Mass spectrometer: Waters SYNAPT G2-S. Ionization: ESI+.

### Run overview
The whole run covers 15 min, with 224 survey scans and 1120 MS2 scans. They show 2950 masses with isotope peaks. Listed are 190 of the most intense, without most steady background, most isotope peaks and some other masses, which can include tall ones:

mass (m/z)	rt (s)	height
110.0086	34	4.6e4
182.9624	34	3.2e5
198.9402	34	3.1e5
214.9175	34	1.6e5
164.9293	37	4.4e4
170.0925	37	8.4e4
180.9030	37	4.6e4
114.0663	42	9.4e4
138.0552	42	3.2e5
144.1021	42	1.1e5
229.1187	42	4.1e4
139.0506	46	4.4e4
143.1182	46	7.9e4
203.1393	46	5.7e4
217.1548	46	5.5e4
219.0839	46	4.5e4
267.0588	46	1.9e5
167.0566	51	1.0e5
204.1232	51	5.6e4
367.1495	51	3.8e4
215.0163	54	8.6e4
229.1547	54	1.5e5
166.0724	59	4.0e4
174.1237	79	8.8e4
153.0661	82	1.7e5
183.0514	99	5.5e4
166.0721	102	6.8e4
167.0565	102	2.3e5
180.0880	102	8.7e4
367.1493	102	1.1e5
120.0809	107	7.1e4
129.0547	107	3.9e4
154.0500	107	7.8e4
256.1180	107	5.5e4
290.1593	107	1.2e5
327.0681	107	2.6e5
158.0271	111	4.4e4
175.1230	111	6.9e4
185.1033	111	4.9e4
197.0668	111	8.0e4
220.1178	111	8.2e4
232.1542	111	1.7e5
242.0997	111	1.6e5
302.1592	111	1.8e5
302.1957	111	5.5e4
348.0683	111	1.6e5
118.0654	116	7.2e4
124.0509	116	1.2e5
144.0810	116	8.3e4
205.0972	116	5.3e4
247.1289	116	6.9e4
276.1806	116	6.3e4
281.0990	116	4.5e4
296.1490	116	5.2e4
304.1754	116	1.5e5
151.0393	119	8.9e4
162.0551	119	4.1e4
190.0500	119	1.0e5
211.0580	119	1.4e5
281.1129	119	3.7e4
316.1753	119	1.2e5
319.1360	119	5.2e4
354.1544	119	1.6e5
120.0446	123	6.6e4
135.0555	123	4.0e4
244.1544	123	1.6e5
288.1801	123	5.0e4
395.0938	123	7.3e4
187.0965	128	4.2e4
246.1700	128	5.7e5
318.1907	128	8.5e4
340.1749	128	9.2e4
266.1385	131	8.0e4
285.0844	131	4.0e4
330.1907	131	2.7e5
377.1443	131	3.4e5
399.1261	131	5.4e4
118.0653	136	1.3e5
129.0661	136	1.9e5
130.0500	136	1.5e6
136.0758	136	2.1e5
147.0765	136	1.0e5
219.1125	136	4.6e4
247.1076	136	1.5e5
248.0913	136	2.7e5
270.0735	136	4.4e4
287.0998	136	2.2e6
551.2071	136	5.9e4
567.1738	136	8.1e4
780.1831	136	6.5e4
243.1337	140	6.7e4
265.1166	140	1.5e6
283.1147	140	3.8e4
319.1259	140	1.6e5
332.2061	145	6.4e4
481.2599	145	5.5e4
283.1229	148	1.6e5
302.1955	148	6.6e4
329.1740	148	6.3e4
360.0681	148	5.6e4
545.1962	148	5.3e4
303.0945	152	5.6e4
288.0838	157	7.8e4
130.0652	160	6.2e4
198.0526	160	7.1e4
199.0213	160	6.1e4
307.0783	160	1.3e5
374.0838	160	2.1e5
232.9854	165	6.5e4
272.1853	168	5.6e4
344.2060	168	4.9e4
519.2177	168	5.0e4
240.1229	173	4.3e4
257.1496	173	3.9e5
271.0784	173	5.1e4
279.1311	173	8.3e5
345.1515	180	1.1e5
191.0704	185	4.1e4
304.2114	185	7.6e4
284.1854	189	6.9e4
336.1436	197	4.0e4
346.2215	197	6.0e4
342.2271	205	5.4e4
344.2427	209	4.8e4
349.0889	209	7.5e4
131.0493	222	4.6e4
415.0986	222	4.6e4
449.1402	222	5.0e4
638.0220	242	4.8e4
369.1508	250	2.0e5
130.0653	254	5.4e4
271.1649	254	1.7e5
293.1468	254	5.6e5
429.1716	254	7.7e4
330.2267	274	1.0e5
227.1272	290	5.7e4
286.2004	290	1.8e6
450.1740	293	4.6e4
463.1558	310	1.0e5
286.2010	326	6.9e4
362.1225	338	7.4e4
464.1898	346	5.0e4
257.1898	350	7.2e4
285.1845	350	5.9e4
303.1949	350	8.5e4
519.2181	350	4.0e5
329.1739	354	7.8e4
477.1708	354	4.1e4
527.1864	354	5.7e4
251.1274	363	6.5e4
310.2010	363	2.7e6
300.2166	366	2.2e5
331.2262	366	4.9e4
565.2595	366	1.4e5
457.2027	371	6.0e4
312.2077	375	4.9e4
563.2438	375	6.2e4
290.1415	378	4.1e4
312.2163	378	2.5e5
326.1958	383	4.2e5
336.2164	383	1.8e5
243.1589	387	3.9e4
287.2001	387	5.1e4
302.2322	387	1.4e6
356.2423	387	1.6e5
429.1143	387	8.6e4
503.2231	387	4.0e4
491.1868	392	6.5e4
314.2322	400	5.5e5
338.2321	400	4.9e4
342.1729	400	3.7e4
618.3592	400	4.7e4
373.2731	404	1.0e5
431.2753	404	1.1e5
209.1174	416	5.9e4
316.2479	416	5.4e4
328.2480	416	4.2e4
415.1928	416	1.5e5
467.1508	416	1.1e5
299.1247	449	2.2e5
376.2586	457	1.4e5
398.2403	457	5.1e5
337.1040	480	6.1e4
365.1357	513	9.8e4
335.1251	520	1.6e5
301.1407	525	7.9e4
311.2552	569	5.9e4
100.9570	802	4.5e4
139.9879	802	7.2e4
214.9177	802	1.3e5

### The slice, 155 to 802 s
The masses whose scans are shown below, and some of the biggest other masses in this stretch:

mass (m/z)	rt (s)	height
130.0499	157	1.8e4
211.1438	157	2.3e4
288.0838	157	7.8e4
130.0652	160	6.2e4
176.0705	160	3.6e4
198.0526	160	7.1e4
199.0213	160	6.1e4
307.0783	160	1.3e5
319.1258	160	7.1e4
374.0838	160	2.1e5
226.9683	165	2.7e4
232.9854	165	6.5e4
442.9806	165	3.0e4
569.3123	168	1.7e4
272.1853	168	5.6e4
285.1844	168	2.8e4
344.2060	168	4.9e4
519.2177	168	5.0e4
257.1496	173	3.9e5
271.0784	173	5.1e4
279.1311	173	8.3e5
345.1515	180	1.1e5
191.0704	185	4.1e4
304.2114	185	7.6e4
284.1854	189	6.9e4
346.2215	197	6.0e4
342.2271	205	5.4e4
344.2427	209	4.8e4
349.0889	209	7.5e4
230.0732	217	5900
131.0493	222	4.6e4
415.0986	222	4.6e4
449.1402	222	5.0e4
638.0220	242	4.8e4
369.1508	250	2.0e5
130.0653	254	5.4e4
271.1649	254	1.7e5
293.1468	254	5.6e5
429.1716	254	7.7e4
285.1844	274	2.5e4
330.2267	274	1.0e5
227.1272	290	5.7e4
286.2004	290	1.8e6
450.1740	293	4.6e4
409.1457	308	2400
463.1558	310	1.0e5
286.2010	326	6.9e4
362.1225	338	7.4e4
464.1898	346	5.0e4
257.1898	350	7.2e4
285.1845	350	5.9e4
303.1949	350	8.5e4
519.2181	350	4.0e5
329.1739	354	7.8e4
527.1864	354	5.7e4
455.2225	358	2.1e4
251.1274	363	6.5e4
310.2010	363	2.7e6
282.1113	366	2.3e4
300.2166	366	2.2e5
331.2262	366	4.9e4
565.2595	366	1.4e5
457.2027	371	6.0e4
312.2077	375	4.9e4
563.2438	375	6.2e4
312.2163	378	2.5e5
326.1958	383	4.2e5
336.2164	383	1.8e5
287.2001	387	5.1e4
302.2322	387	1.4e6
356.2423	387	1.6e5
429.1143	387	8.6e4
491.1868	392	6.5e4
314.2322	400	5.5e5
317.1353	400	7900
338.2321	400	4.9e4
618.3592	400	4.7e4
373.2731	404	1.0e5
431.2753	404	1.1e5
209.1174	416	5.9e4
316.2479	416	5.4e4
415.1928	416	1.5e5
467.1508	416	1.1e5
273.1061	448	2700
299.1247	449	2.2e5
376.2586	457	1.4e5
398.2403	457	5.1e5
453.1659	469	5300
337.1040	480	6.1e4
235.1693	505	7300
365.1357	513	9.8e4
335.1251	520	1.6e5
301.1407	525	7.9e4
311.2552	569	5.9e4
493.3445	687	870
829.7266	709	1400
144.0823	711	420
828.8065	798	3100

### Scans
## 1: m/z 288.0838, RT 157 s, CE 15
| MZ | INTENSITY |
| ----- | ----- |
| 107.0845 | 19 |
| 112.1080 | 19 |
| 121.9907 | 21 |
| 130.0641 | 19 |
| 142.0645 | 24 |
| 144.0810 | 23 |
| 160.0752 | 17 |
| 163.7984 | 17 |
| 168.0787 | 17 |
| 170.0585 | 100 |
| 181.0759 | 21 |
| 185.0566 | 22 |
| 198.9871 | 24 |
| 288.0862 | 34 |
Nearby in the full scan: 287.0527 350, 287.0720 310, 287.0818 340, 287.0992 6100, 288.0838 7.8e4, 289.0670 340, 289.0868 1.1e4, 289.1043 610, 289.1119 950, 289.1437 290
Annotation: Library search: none. No formula scored well. Fragments with one fitting formula: 144.0810 C10H10N+.

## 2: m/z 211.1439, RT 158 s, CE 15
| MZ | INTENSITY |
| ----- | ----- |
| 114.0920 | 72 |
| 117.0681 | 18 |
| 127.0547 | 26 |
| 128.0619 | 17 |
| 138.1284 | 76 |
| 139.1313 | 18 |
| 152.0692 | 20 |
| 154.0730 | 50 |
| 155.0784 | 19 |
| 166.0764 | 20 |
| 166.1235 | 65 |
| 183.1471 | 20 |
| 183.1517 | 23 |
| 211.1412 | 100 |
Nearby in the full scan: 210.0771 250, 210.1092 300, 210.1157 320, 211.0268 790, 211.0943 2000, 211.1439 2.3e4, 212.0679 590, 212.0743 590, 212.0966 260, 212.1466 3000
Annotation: [M+H]+ of C11H18N2O2; a weak lead is Cyclo(proline-leucine), CC(C)CC1NC(=O)C2CCCN2C1=O or something close to it.

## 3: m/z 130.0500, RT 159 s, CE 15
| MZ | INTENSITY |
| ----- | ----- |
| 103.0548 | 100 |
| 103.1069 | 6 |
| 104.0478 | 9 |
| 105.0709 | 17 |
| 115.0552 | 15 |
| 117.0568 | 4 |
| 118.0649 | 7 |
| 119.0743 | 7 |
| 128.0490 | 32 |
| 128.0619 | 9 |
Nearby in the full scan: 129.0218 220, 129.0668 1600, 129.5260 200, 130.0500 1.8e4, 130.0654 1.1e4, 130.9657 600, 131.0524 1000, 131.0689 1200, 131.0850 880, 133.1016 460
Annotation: Best ion formula, uncertain: C5H8NO3+. A better scan would help confirm this.

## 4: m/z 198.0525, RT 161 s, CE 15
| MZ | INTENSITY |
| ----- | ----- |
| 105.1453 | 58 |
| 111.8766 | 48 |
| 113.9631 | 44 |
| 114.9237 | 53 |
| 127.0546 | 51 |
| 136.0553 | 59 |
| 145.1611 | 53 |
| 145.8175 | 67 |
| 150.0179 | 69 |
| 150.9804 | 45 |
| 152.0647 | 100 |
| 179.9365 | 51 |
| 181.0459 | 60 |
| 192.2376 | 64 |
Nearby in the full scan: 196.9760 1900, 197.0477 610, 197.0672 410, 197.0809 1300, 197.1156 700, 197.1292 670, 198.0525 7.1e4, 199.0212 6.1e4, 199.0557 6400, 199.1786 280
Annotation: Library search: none. No formula scored well. Fragments with one fitting formula: 127.0546 C10H7+.

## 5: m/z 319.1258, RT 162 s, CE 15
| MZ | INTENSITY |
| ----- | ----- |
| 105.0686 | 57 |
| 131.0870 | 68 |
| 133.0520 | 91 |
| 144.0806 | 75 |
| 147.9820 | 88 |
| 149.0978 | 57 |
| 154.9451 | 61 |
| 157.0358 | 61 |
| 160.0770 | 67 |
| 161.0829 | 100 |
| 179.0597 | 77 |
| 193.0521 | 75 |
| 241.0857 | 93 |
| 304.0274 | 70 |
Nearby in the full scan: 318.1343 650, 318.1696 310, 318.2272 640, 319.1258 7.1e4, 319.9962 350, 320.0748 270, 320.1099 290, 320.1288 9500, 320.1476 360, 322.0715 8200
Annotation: Likely formula C14H20N2O5 ([M+Na]+, ion C14H20N2NaO5+). Confidence 0.88. Class: Carboxylic acids and derivatives. A better scan would help confirm this.
Peaks:
- 241.0857 C13H14NaO3+
- 179.0597 C12H7N2+
- 160.0770 C10H10NO+
- 144.0806 C10H10N+
- 131.0870 C10H11+

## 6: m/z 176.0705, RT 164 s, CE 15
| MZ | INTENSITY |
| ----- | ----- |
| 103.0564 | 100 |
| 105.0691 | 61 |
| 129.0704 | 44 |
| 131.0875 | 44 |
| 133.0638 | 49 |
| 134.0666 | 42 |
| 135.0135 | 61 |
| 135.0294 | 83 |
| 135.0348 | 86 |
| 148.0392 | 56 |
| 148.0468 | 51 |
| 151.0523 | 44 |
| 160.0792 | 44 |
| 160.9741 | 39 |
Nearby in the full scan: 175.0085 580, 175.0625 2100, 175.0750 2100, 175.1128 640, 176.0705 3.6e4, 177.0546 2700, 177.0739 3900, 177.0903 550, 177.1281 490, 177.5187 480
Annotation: Best ion formula, uncertain: C10H10NO2+. Much of the strong signal is not assigned to this ion.

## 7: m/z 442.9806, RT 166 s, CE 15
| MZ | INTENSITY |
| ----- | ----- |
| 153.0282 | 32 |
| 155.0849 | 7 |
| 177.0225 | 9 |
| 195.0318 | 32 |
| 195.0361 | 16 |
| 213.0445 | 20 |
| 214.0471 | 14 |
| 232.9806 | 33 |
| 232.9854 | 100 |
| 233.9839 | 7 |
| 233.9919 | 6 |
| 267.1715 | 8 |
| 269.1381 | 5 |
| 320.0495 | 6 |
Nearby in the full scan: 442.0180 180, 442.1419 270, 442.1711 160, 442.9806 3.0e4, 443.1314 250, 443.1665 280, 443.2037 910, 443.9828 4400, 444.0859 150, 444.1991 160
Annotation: Likely inorganic or metal-containing ion. A better scan would help confirm this. Confidence 0.78.

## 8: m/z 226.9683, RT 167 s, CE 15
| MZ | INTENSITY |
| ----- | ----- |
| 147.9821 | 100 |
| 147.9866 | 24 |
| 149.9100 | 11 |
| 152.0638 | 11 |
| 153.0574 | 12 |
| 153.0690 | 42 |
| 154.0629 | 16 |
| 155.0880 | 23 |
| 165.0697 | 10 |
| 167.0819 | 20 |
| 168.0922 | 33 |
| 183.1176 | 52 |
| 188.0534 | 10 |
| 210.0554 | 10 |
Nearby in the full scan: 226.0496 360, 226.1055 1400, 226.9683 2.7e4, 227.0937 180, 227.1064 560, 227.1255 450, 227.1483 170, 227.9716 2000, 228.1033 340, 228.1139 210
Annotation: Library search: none. No formula scored well.

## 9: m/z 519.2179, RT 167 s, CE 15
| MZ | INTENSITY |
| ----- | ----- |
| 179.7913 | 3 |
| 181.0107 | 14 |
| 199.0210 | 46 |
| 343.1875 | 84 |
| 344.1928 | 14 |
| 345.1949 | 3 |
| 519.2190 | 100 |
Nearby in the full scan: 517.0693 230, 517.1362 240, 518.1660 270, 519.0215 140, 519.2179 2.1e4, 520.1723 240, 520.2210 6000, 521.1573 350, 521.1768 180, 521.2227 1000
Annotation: Likely formula C25H36O10 ([M+Na]+, ion C25H36NaO10+). Confidence 0.90.
Peaks:
- 519.2190 C25H36NaO10+ precursor
- 343.1875 C19H28NaO4+
- 199.0210 C6H8NaO6+
- 181.0107 C6H6NaO5+

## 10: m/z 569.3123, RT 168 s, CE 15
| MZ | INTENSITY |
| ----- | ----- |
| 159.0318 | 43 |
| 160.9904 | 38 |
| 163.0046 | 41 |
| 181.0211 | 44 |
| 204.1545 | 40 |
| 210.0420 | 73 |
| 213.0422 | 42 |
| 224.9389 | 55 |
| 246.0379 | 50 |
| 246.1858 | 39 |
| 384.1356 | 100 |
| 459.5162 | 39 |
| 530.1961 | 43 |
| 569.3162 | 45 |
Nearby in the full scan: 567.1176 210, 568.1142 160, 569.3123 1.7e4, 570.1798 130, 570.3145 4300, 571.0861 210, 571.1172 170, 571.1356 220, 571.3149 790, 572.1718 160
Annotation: Best ion formula, uncertain: C24H50NaO13+. This ion alone may not settle the call. Much of the strong signal is not assigned to this ion.

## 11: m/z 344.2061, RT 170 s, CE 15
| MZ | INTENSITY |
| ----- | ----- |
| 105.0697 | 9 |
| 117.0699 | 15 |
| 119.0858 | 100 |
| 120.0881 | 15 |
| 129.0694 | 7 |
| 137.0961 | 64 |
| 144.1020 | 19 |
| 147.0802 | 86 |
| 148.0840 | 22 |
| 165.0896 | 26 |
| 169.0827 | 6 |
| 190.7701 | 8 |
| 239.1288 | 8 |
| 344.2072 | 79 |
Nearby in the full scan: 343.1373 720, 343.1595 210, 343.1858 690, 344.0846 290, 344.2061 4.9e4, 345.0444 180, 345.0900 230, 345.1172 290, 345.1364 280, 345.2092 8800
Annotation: Likely formula C17H29NO6 ([M+H]+, ion C17H30NO6+). Confidence 0.75.
Peaks:
- 344.2072 C17H30NO6+ precursor
- 239.1288 C13H19O4+
- 147.0802 C10H11O+
- 144.1020 C7H14NO2+
- 137.0961 C9H13O+
- 129.0694 C10H9+
- 119.0858 C9H11+
- 117.0699 C9H9+
- 105.0697 C8H9+

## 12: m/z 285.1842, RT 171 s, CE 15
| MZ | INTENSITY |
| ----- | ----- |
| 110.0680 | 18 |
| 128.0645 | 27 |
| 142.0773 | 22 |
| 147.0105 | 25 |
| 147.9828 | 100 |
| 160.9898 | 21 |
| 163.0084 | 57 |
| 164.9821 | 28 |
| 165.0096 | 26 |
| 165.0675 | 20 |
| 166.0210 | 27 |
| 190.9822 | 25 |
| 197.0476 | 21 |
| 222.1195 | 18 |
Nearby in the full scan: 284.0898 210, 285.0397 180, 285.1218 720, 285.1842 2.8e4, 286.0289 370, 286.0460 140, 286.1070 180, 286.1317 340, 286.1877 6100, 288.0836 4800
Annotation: The ion is C19H25O2+. A better scan would help confirm this. Much of the strong signal is not assigned to this ion.

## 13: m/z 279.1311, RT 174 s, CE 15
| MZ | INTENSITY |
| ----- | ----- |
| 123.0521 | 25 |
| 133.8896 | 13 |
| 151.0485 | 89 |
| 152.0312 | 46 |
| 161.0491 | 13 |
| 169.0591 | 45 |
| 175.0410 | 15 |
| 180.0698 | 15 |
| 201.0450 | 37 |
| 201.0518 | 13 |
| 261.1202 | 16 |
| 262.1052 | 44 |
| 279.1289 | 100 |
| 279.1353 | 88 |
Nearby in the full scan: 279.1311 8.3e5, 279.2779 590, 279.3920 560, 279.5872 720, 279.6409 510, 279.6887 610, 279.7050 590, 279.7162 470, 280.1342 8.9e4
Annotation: Best ion formula, uncertain: C12H20N2NaO4+. Confidence 0.57.
Peaks:
- 279.1289 C12H20N2NaO4+ precursor
- 262.1052 C12H17NNaO4+
- 261.1202 C12H18N2NaO3+
- 169.0591 C5H10N2NaO3+
- 152.0312 C5H7NNaO3+
- 151.0485 C5H8N2NaO2+
- 123.0521 C4H8N2NaO+

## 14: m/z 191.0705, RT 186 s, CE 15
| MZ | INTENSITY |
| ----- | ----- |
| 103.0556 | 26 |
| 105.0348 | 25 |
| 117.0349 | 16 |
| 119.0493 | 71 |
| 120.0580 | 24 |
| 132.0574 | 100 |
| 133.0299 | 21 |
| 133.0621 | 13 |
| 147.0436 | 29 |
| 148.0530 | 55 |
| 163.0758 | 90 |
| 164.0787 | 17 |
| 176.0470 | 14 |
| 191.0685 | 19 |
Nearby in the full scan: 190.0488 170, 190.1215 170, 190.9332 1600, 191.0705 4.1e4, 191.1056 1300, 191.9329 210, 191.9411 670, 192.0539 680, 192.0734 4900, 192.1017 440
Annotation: The ion is C11H11O3+. Confidence 1.00.
Peaks:
- 191.0685 C11H11O3+ precursor
- 163.0758 C10H11O2+
- 147.0436 C9H7O2+
- 133.0299 C8H5O2+
- 119.0493 C8H7O+
- 117.0349 C8H5O+
- 105.0348 C7H5O+
- 103.0556 C8H7+

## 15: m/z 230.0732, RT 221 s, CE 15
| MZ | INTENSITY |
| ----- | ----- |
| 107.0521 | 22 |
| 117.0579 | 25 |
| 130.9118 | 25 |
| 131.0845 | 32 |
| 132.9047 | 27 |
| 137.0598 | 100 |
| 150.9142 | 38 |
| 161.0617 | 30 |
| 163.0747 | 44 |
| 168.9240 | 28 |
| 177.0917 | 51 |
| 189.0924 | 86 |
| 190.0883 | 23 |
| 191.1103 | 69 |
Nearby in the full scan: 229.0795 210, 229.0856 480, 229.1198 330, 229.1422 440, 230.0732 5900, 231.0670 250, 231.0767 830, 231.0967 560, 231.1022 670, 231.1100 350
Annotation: The ion is C14H13ClN+. A better scan would help confirm this. Much of the strong signal is not assigned to this ion.

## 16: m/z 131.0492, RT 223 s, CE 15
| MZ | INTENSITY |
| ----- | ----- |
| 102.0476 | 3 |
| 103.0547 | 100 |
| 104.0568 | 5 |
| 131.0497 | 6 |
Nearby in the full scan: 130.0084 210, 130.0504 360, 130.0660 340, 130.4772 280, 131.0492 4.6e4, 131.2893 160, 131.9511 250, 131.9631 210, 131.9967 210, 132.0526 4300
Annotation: The ion is C9H7O+. Confidence 0.99.
Peaks:
- 131.0497 C9H7O+ precursor
- 103.0547 C8H7+
Possible structures for C9H8O2 [M+H-H2O]+ (probability):
- Cinnamic acid, O=C(O)C=Cc1ccccc1 20%
- something else 80%

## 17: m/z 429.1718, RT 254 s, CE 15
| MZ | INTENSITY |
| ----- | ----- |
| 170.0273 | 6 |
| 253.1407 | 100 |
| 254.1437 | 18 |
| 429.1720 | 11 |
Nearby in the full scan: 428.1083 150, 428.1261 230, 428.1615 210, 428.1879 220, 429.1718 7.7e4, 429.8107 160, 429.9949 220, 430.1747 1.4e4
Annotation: The ion is C18H30NaO10+. Confidence 0.98.
Peaks:
- 429.1720 C18H30NaO10+ precursor
- 253.1407 C12H22NaO4+

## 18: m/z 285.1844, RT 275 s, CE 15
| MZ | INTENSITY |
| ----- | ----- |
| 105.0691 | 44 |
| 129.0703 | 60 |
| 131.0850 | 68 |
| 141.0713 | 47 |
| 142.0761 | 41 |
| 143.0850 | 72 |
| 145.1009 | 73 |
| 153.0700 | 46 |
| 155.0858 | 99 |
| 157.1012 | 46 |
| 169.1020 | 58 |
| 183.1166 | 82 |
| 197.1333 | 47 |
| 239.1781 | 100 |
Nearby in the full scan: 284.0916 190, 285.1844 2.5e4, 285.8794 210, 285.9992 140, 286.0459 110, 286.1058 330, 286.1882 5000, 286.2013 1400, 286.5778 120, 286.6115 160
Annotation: The ion is C19H25O2+. Confidence 1.00.
Peaks:
- 239.1781 C18H23+
- 197.1333 C15H17+
- 183.1166 C14H15+
- 169.1020 C13H13+
- 157.1012 C12H13+
- 155.0858 C12H11+
- 153.0700 C12H9+
- 145.1009 C11H13+
- 143.0850 C11H11+
- 141.0713 C11H9+
- 131.0850 C10H11+
- 129.0703 C10H9+
- 105.0691 C8H9+

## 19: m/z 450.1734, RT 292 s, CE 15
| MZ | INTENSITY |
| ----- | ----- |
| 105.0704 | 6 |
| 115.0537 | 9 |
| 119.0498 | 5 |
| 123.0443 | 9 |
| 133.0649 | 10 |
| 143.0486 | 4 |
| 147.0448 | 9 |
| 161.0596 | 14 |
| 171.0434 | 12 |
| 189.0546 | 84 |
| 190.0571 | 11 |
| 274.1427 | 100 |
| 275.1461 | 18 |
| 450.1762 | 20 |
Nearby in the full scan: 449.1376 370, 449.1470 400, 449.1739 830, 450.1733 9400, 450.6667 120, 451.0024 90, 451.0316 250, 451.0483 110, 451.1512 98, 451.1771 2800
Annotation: Likely formula C22H27NO9 ([M+H]+, ion C22H28NO9+). Confidence 0.99. Class: Organooxygen compounds.
Peaks:
- 450.1762 C22H28NO9+ precursor
- 274.1427 C16H20NO3+
- 189.0546 C11H9O3+
- 171.0434 C11H7O2+
- 161.0596 C10H9O2+
- 147.0448 C9H7O2+
- 143.0486 C10H7O+
- 133.0649 C9H9O+
- 123.0443 C7H7O2+
- 119.0498 C8H7O+
- 115.0537 C9H7+
- 105.0704 C8H9+
Possible structures for C22H27NO9 [M+H]+ (probability):
- O=C(O)C1OC(Oc2cc(C=CC=CC(=O)N3CCCCC3)ccc2O)C(O)C(O)C1O 17%
- O=C(O)C1OC(Oc2ccc(C=CC=CC(=O)N3CCCCC3)cc2O)C(O)C(O)C1O (in silico) 6%
- something else 77%

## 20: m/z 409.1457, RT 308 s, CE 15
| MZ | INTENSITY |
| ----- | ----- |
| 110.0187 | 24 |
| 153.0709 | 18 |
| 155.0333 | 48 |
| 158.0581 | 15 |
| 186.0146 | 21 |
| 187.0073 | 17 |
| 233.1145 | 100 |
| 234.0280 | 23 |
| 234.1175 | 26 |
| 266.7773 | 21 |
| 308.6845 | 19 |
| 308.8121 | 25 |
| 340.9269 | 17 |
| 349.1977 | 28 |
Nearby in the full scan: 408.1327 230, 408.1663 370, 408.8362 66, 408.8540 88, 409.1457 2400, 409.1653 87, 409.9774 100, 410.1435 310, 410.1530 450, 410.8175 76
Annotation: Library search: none. No formula scored well. Precursor loses C6H8O6 to 233.1145.

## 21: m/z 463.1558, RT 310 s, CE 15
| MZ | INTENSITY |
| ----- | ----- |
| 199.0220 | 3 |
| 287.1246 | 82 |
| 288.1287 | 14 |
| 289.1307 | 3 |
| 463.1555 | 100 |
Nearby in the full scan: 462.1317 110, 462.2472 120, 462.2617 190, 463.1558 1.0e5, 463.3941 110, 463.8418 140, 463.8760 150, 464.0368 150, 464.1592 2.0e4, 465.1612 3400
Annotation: Likely formula C21H28O10 ([M+Na]+, ion C21H28NaO10+). Confidence 0.97.
Peaks:
- 463.1555 C21H28NaO10+ precursor
- 287.1246 C15H20NaO4+
Possible structures for C21H28O10 [M+Na]+ (probability):
- gamma-CEHC glucuronide, Cc1c(OC2OC(C(=O)O)C(O)C(O)C2O)cc2c(c1C)OC(C)(CCC(=O)O)CC2 44%
- something else 56%

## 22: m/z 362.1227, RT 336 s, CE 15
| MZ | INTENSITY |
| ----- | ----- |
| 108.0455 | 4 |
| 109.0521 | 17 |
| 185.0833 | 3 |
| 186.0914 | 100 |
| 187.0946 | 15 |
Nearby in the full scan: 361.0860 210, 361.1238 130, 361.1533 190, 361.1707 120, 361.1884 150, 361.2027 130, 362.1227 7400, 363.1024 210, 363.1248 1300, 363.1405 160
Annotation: Likely formula C18H19NO7 ([M+H]+, ion C18H20NO7+). Confidence 0.98. Class: Organooxygen compounds.
Peaks:
- 186.0914 C12H12NO+
- 108.0455 C6H6NO+
Possible structures for C18H19NO7 [M+H]+ (probability):
- O=C(O)C1OC(Oc2ccc(Nc3ccccc3)cc2)C(O)C(O)C1O (in silico) 19%
- something else 81%

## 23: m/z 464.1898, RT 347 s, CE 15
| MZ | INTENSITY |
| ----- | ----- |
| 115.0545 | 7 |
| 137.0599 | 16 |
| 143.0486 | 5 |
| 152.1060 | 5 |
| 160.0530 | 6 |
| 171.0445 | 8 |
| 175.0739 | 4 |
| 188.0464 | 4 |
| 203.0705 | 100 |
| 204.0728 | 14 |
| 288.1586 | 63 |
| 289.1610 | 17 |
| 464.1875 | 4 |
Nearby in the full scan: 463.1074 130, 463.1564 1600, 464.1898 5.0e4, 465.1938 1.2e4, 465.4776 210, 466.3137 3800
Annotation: Likely formula C23H29NO9 ([M+H]+, ion C23H30NO9+). Confidence 0.95. Class: Organooxygen compounds.
Peaks:
- 464.1875 C23H30NO9+ precursor
- 288.1586 C17H22NO3+
- 203.0705 C12H11O3+
- 171.0445 C11H7O2+
- 152.1060 C9H14NO+
- 143.0486 C10H7O+
- 137.0599 C8H9O2+
- 115.0545 C9H7+
Possible structures for C23H29NO9 [M+H]+ (probability):
- COc1cc(C=CC=CC(=O)N2CCCCC2)ccc1OC1OC(C(=O)O)C(O)C(O)C1O (in silico) 21%
- COc1ccc(C=CC=CC(=O)N2CCCCC2)cc1OC1OC(C(=O)O)C(O)C(O)C1O (in silico) 3%
- something else 76%

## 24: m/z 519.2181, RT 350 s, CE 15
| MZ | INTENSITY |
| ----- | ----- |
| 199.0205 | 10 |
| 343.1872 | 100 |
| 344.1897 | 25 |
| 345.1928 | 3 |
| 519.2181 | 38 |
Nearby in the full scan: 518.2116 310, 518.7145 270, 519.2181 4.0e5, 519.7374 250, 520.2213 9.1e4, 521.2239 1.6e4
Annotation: Likely formula C25H36O10 ([M+Na]+, ion C25H36NaO10+). Confidence 0.93.
Peaks:
- 519.2181 C25H36NaO10+ precursor
- 343.1872 C19H28NaO4+
- 199.0205 C6H8NaO6+

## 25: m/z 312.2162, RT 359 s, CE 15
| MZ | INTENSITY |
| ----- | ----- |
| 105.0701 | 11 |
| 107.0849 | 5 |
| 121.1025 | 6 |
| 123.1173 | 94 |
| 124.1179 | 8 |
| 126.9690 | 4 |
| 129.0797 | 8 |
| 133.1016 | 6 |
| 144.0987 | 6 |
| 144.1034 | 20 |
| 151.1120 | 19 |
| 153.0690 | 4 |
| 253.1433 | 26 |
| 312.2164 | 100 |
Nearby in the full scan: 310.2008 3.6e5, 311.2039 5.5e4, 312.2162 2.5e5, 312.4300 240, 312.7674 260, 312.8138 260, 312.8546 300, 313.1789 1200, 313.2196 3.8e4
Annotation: The ion is C17H30NO4+. Confidence 0.93.
Peaks:
- 312.2164 C17H30NO4+ precursor
- 253.1433 C14H21O4+
- 153.0690 C12H9+
- 151.1120 C10H15O+
- 144.1034 C7H14NO2+
- 133.1016 C10H13+
- 123.1173 C9H15+
- 121.1025 C9H13+
- 107.0849 C8H11+
- 105.0701 C8H9+
Possible structures for C17H29NO4 [M+H]+ (probability):
- CC(C)=CCCC(C)=CC(=O)OC(CC(=O)[O-])C[N+](C)(C)C 22%
- something else 78%

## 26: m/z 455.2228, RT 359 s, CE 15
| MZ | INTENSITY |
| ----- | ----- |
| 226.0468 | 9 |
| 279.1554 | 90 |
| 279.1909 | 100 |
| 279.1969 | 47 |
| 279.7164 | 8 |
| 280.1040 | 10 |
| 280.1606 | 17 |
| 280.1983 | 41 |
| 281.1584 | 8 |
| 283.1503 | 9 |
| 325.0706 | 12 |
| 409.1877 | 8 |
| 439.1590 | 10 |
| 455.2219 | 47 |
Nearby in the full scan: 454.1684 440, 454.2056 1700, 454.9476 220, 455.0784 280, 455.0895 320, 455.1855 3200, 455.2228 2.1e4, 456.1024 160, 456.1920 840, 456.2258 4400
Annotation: Likely formula C21H36O9 ([M+Na]+, ion C21H36NaO9+). A better scan would help confirm this. Confidence 0.72.
Peaks:
- 455.2219 C21H36NaO9+ precursor
- 283.1503 C13H24NaO5+
- 281.1584 C12H25O7+
- 279.1969 C17H27O3+
- 279.1909 C15H28NaO3+
- 279.1554 C14H24NaO4+

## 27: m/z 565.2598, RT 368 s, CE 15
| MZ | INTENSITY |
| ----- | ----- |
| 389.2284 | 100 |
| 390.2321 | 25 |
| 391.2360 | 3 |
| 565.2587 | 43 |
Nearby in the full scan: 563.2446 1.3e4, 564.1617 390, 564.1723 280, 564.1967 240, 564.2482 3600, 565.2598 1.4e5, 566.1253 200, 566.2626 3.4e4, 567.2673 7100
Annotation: Likely formula C27H42O11 ([M+Na]+, ion C27H42NaO11+). Confidence 0.99.
Peaks:
- 565.2587 C27H42NaO11+ precursor
- 389.2284 C21H34NaO5+
Possible structures for C27H42O11 [M+Na]+ (probability):
- Cortolone-3-glucuronide, CC12CC(OC3OC(C(=O)O)C(O)C(O)C3O)CCC1CCC1C2C(=O)CC2(C)C1CCC2(O)C(O)CO 21%
- CC12CCC(O)CC1CCC1C2C(O)CC2(C)C1CCC2(O)C(=O)COC1OC(C(=O)O)C(O)C(O)C1O 11%
- CC12CCC(OC3OC(C(=O)O)C(O)C(O)C3O)CC1CCC1C2C(O)CC2(C)C1CCC2(O)C(=O)CO 8%
- CC12CC(=O)C(OC3OC(C(=O)O)C(O)C(O)C3O)CC1CCC1C2C(O)CC2(C)C1CCC2(O)CCO 5%
- something else 55%

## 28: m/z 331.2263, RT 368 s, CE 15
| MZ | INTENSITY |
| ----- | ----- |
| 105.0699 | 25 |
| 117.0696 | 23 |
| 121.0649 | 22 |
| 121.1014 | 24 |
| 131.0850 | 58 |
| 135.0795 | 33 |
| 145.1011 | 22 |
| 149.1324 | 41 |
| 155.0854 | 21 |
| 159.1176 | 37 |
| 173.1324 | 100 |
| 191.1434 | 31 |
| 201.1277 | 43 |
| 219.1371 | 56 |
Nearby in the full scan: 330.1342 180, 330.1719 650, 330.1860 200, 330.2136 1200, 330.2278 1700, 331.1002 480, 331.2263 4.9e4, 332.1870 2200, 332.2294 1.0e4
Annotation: The ion is C21H31O3+. Confidence 0.97.
Peaks:
- 219.1371 C14H19O2+
- 201.1277 C14H17O+
- 191.1434 C13H19O+
- 173.1324 C13H17+
- 159.1176 C12H15+
- 155.0854 C12H11+
- 149.1324 C11H17+
- 145.1011 C11H13+
- 135.0795 C9H11O+
- 131.0850 C10H11+
- 121.1014 C9H13+
- 121.0649 C8H9O+
- 117.0696 C9H9+
- 105.0699 C8H9+

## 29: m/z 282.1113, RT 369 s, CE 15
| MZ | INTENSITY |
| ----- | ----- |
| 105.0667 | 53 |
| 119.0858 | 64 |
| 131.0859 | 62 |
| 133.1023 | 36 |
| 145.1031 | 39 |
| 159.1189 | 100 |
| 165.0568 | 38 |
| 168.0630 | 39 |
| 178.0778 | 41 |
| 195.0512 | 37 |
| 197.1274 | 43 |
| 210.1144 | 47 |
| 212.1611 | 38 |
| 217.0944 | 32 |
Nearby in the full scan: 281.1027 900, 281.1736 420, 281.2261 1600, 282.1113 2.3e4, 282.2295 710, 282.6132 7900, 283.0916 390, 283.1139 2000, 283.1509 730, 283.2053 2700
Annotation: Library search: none. No formula scored well. Fragments with one fitting formula: 133.1023 C10H13+, 131.0859 C10H11+, 119.0858 C9H11+.

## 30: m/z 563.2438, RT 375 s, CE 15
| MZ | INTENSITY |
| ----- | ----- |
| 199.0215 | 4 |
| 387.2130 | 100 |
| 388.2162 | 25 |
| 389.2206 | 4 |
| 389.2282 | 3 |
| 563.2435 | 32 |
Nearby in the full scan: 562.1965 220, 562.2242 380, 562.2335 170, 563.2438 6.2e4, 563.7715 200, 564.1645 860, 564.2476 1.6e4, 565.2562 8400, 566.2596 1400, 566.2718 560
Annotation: Likely formula C27H40O11 ([M+Na]+, ion C27H40NaO11+). Confidence 0.98.
Peaks:
- 563.2435 C27H40NaO11+ precursor
- 387.2130 C21H32NaO5+
Possible structures for C27H40O11 [M+Na]+ (probability):
- Tetrahydroaldosterone-3-glucuronide, CC12CCC(OC3OC(C(=O)O)C(O)C(O)C3O)CC1CCC1C2C2CC3(C(O)O2)C(C(=O)CO)CCC13 16%
- CC12CCC(O)CC1CCC1C2C(=O)CC2(C)C1CCC2(O)C(=O)COC1OC(C(=O)O)C(O)C(O)C1O 12%
- something else 72%

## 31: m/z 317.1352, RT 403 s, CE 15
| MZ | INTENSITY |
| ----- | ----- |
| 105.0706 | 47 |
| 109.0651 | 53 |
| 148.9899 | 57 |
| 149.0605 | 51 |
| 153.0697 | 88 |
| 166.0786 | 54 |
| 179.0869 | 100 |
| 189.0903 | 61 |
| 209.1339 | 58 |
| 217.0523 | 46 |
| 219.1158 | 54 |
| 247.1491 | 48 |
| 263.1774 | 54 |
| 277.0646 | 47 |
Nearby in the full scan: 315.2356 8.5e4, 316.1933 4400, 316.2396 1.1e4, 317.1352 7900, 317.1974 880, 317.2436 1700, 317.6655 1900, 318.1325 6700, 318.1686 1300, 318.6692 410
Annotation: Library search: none. No formula scored well. Fragments with one fitting formula: 105.0706 C8H9+. The spectrum may be mixed.

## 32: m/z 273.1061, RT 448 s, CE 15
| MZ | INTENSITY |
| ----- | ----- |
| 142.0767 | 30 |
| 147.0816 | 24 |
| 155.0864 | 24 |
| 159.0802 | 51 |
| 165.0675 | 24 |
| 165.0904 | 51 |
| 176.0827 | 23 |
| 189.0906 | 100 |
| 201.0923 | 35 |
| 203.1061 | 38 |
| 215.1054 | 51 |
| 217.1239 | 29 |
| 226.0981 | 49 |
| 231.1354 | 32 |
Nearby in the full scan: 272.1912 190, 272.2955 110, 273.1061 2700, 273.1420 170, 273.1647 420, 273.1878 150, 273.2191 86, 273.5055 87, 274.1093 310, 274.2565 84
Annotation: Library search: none. Ranked ion formulas (unconfirmed): C16H18O2P+ 0.12. Fragments with one fitting formula: 155.0864 C12H11+.

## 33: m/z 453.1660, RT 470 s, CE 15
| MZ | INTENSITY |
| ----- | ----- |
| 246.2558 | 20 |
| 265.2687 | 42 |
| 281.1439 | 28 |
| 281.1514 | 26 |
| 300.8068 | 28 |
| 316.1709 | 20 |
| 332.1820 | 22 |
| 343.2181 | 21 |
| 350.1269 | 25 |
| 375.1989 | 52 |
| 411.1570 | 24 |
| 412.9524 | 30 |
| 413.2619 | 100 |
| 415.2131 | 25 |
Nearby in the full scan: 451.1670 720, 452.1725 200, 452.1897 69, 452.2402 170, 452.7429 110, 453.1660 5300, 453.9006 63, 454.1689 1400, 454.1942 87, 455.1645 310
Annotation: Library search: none. No formula scored well. Precursor loses C2H2O to 411.1570.

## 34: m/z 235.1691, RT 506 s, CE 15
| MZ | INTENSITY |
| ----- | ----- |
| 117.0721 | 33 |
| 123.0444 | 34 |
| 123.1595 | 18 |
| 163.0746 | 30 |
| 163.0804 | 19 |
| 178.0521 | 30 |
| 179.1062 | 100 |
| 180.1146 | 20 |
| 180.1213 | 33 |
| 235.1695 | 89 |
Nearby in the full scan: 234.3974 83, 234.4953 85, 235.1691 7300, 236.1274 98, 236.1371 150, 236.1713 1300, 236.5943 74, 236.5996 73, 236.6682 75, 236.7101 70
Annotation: The ion is C15H23O2+. Confidence 0.97.
Peaks:
- 235.1695 C15H23O2+ precursor
- 179.1062 C11H15O2+
- 163.0746 C10H11O2+
- 123.0444 C7H7O2+

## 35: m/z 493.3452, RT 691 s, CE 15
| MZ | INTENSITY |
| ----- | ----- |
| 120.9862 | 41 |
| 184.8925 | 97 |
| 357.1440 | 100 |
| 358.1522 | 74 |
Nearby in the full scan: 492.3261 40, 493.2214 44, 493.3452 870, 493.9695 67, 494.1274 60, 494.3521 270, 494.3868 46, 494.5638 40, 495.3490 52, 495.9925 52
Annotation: Best ion formula, uncertain: C27H50NaO6+. A better scan would help confirm this. Much of the strong signal is not assigned to this ion.

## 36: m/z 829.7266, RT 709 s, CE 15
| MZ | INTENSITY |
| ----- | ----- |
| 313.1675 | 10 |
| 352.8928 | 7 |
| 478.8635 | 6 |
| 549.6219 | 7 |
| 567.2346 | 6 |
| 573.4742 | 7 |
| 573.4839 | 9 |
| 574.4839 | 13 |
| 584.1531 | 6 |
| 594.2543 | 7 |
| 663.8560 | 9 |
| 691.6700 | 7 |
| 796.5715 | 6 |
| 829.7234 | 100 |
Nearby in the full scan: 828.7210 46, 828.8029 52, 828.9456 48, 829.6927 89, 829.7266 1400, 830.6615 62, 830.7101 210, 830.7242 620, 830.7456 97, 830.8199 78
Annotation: Best ion formula, uncertain: C53H97O6+. This spectrum alone may not be enough to confirm it.

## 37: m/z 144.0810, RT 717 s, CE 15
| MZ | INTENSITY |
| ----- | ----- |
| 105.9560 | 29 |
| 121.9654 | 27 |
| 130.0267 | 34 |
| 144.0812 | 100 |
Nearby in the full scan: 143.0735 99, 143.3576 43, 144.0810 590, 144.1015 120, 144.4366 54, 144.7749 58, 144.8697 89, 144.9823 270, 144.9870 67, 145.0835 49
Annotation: Best ion formula, uncertain: C10H10N+. May be an in-source fragment. The spectrum may be mixed.

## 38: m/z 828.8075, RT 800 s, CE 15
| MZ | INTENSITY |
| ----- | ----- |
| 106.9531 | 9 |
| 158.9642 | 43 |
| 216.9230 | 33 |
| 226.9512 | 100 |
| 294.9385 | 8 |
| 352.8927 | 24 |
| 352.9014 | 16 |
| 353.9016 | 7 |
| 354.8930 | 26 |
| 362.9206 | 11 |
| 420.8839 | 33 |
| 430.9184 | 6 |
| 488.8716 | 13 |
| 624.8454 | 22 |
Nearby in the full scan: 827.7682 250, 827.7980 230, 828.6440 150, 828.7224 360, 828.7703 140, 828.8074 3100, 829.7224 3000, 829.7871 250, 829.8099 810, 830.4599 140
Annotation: Reads as salt cluster ion (C11H11O22ClNa13+). Confidence 0.58.

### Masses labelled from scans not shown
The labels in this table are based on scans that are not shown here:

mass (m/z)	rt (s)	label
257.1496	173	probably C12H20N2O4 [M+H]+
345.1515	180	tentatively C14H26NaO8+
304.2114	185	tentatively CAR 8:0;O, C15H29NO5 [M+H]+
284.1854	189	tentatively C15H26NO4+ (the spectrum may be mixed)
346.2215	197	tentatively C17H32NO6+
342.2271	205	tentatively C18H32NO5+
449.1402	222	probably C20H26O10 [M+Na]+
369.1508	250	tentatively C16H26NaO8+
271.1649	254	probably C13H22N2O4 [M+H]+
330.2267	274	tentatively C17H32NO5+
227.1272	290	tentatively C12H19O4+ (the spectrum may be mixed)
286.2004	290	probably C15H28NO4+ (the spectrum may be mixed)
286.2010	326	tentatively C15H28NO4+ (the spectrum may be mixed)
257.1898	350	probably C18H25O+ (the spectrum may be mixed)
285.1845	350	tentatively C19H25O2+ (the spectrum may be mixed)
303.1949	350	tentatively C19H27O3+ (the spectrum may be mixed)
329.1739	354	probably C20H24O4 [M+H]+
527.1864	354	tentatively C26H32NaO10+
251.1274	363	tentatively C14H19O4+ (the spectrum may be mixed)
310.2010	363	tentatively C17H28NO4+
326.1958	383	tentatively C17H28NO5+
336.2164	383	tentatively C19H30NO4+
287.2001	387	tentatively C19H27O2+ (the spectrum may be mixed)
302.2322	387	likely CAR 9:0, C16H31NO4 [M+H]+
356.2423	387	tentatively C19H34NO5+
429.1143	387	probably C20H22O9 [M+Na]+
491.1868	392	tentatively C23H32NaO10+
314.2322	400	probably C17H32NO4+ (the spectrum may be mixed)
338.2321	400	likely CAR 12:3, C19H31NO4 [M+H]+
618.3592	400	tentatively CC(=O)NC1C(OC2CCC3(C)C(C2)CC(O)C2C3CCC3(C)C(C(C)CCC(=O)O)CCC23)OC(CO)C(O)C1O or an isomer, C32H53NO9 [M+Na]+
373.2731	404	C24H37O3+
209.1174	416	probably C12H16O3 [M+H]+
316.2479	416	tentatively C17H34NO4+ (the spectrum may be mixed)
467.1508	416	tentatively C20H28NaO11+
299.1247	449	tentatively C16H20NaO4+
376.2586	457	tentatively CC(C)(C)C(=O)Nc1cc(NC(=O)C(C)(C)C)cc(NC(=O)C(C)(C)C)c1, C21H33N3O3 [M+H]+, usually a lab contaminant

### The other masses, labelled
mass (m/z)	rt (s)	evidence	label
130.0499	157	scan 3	tentatively C5H8NO3+
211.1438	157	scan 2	tentatively Cyclo(proline-leucine) or an isomer, C11H18N2O2 [M+H]+
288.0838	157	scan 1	unassigned
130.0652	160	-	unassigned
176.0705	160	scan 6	tentatively C10H10NO2+ (the spectrum may be mixed)
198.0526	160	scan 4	unassigned
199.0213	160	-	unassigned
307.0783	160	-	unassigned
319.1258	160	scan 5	probably C14H20N2O5 [M+Na]+
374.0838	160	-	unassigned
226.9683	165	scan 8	unassigned
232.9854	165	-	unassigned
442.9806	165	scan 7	probably an inorganic or metal-containing ion
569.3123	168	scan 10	tentatively C24H50NaO13+ (the spectrum may be mixed)
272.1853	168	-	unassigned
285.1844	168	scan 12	probably C19H25O2+ (the spectrum may be mixed)
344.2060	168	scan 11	probably C17H29NO6 [M+H]+
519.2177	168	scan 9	probably C25H36O10 [M+Na]+
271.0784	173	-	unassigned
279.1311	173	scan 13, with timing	probably [M+Na]+ of the molecule that gives 257.1496 (C12H20N2O4)
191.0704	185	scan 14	C11H11O3+
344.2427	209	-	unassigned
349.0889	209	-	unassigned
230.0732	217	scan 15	probably C14H13ClN+ (the spectrum may be mixed)
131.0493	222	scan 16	C9H7O+
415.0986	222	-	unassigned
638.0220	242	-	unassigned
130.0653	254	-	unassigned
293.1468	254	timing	probably [M+Na]+ of the molecule that gives 271.1649 (C13H22N2O4)
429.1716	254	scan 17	C18H30NaO10+
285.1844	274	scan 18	C19H25O2+
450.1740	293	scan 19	probably C22H27NO9 [M+H]+
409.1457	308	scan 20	unassigned
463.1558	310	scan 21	probably C21H28O10 [M+Na]+
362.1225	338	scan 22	probably C18H19NO7 [M+H]+
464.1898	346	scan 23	probably C23H29NO9 [M+H]+
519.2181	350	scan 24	probably C25H36O10 [M+Na]+
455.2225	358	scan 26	probably C21H36O9 [M+Na]+
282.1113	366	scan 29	unassigned
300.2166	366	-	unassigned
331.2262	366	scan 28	C21H31O3+
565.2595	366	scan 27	probably C27H42O11 [M+Na]+
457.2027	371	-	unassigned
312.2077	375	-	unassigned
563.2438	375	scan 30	probably C27H40O11 [M+Na]+
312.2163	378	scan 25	C17H30NO4+
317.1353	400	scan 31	unassigned
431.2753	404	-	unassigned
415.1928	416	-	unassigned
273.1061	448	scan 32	unassigned
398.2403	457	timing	probably [M+Na]+ of the molecule that gives 376.2586 (C21H33N3O3), usually a lab contaminant
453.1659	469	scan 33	unassigned
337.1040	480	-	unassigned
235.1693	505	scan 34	C15H23O2+
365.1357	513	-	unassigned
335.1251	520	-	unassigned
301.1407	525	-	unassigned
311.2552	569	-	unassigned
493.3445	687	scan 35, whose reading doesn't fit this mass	unassigned
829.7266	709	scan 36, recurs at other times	tentatively C53H97O6+ (perhaps background, or a peak's tail)
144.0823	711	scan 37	tentatively C10H10N+ (the spectrum may be mixed)
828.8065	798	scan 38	probably a salt cluster ion

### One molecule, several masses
- At 173 s, 2 masses probably come from one molecule, C12H20N2O4: 257.1496 [M+H]+ and 279.1311 [M+Na]+.
- At 254 s, 2 masses probably come from one molecule, C13H22N2O4: 271.1649 [M+H]+ and 293.1468 [M+Na]+.
- At 457 s, 2 masses probably come from one molecule, tentatively CC(C)(C)C(=O)Nc1cc(NC(=O)C(C)(C)C)cc(NC(=O)C(C)(C)C)c1 (C21H33N3O3), usually a lab contaminant: 376.2586 [M+H]+ and 398.2403 [M+Na]+.